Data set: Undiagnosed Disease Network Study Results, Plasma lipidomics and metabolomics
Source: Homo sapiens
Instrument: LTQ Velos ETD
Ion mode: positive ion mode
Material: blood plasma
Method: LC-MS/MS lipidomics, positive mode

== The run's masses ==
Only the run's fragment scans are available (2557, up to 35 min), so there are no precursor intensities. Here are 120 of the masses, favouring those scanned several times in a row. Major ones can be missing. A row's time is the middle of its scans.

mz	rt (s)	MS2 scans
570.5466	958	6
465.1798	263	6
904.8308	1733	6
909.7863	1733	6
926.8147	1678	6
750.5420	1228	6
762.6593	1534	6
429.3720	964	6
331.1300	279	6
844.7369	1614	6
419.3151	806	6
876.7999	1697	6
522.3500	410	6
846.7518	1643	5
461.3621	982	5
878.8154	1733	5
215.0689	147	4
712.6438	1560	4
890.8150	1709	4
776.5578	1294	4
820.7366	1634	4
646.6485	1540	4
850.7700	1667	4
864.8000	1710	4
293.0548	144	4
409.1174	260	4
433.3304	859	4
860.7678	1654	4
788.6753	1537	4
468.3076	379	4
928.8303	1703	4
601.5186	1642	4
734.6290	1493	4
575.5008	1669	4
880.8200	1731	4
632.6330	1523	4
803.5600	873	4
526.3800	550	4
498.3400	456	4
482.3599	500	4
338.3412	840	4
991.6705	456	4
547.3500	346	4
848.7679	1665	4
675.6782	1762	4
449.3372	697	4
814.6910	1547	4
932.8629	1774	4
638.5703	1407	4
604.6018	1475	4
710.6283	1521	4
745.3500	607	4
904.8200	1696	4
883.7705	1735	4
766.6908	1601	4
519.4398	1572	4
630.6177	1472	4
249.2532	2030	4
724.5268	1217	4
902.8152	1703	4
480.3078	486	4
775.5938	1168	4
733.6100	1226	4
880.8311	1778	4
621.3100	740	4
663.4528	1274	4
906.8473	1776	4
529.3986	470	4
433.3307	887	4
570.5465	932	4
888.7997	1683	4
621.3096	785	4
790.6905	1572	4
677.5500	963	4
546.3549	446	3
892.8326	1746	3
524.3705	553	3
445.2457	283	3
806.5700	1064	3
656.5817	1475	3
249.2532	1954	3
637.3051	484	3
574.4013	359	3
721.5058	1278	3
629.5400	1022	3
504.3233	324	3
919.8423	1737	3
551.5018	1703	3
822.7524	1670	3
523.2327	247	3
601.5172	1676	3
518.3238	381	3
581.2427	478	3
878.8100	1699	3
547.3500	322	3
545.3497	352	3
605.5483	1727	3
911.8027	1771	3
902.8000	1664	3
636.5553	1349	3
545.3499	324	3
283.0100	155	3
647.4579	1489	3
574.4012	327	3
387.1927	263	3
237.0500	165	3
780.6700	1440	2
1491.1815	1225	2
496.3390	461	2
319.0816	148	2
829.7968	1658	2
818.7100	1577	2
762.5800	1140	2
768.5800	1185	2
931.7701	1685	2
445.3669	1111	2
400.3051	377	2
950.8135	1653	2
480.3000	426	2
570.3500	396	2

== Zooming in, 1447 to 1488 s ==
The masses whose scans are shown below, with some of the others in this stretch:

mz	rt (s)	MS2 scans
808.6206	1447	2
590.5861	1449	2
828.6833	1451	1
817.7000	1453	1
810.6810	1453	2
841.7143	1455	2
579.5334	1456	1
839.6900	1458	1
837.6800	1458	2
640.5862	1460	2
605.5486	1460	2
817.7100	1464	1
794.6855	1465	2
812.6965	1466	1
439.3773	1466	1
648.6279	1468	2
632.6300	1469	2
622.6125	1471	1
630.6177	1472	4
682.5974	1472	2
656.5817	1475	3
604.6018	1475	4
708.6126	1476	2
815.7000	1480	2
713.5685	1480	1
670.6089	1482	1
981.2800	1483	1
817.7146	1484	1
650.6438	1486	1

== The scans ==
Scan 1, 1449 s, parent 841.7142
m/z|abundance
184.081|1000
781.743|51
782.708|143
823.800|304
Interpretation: Best ion formula, uncertain: C49H98N2O6P+.

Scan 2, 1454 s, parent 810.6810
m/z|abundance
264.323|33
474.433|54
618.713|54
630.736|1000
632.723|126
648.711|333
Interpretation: Ion formula C48H92NO8+; adduct and structure open. This scan alone may not settle the call. Some main peaks are unassigned, so the spectrum may be mixed.

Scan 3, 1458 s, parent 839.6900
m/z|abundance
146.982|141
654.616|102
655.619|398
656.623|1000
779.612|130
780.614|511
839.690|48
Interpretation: Tentatively the lipid SM 42:1;O2 (C47H95N2O6P, [M+Na]+). What was isolated is the M+2 isotope of that ion. (p = 0.56)

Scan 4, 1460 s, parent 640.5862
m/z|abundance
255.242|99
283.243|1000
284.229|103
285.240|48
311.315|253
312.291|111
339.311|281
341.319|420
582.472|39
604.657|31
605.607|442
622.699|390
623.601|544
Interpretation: Best ion formula, uncertain: C39H78NO5+.

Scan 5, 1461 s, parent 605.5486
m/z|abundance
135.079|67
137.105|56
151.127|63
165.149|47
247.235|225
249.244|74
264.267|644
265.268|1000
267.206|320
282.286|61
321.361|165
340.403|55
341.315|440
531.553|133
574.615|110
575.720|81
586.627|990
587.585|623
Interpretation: Ion formula C39H73O4+; adduct and structure open. This scan alone may not settle the call.

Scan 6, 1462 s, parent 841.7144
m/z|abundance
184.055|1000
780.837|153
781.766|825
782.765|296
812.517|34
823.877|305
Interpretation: Best ion formula, uncertain: C49H98N2O6P+. This scan alone may not settle the call. Some main peaks are unassigned, so the spectrum may be mixed.

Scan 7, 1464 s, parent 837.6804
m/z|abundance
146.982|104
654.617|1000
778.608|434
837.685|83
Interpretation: Probably SM 42:1;O2, C47H95N2O6P, as [M+Na]+. (p = 0.83)

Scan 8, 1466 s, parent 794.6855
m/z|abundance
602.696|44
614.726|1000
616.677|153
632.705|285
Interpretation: Ion formula C48H92NO7+; adduct and structure open. This scan alone may not settle the call. Some main peaks are unassigned, so the spectrum may be mixed.

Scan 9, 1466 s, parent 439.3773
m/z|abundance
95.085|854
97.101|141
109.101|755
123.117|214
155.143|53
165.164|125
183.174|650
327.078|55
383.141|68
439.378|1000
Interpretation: Best ion formula, uncertain: C27H51O4+. (p = 0.80) Class: Glycerolipids.

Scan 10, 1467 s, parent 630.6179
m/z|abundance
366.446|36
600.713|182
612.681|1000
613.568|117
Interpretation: Best ion formula, uncertain: C42H80NO2+. This scan alone may not settle the call. Some main peaks are unassigned, so the spectrum may be mixed.

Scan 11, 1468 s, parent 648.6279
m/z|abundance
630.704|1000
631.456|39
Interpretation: Ion formula C42H82NO3+; adduct and structure open. This scan alone may not settle the call. Some main peaks are unassigned, so the spectrum may be mixed.

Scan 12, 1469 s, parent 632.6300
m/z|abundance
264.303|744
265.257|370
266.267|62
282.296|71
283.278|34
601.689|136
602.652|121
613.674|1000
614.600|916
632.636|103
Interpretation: Ion formula C42H82NO2+; adduct and structure open. This scan alone may not settle the call. Some main peaks are unassigned, so the spectrum may be mixed.

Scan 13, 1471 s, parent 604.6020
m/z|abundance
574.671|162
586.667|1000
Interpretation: Best ion formula, uncertain: C40H78NO2+. This scan alone may not settle the call. Some main peaks are unassigned, so the spectrum may be mixed.

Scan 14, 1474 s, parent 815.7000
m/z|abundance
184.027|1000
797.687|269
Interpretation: Best ion formula, uncertain: C47H96N2O6P+. This scan alone may not settle the call.

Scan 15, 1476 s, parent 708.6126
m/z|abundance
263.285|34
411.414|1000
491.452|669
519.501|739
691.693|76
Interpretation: Ion formula C43H82NO6+; adduct and structure open. This scan alone may not settle the call.

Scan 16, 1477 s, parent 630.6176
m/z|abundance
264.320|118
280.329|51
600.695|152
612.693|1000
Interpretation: Ion formula C42H80NO2+; adduct and structure open. This scan alone may not settle the call. Some main peaks are unassigned, so the spectrum may be mixed.

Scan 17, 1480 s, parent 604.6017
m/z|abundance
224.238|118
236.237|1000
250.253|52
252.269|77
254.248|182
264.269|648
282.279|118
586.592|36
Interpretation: ceramide; Cer 40:1;O2; C40H79NO3; [M+H-H2O]+.

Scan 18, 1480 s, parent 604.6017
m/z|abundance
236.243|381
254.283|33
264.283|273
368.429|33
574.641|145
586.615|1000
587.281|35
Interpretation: Ion formula C40H78NO2+; adduct and structure open. This scan alone may not settle the call. Some main peaks are unassigned, so the spectrum may be mixed.

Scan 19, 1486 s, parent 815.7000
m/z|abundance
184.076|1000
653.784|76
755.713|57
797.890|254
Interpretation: C47H96N2O6P+; most likely C47H95N2O6P as [M+H]+. No structure assigned. (p = 1.00) Class: Sphingolipids.

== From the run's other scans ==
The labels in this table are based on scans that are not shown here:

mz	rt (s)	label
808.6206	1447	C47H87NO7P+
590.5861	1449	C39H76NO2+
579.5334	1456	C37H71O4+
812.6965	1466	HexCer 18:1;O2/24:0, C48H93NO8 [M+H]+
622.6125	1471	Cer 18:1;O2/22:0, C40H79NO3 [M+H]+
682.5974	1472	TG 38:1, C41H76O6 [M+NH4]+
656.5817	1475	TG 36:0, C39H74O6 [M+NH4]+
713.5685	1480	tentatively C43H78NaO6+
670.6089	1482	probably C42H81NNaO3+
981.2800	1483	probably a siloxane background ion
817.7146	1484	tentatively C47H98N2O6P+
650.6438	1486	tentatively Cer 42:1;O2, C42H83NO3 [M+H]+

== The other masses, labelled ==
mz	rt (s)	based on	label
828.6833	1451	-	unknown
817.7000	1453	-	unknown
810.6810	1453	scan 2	probably C48H92NO8+ (the spectrum may be mixed)
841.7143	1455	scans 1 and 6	tentatively C49H98N2O6P+
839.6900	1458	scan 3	perhaps an isotope peak of C47H95N2NaO6P+
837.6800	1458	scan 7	likely SM 42:1;O2, C47H95N2O6P [M+Na]+
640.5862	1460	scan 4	tentatively C39H78NO5+
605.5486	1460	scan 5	probably C39H73O4+
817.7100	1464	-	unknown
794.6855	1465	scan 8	probably C48H92NO7+ (the spectrum may be mixed)
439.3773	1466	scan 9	tentatively C27H51O4+
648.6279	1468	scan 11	probably C42H82NO3+ (the spectrum may be mixed)
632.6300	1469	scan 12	probably C42H82NO2+ (the spectrum may be mixed)
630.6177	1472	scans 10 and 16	tentatively C42H80NO2+ (the spectrum may be mixed)
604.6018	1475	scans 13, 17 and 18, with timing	probably [M+H-H2O]+ of the molecule that gives 622.6125 (Cer 18:1;O2/22:0)
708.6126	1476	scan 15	probably C43H82NO6+
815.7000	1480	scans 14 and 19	probably C47H95N2O6P [M+H]+

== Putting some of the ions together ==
- At 1471 s, 2 masses probably come from one molecule, Cer 18:1;O2/22:0 (C40H79NO3): 622.6125 [M+H]+ and 604.6018 [M+H-H2O]+.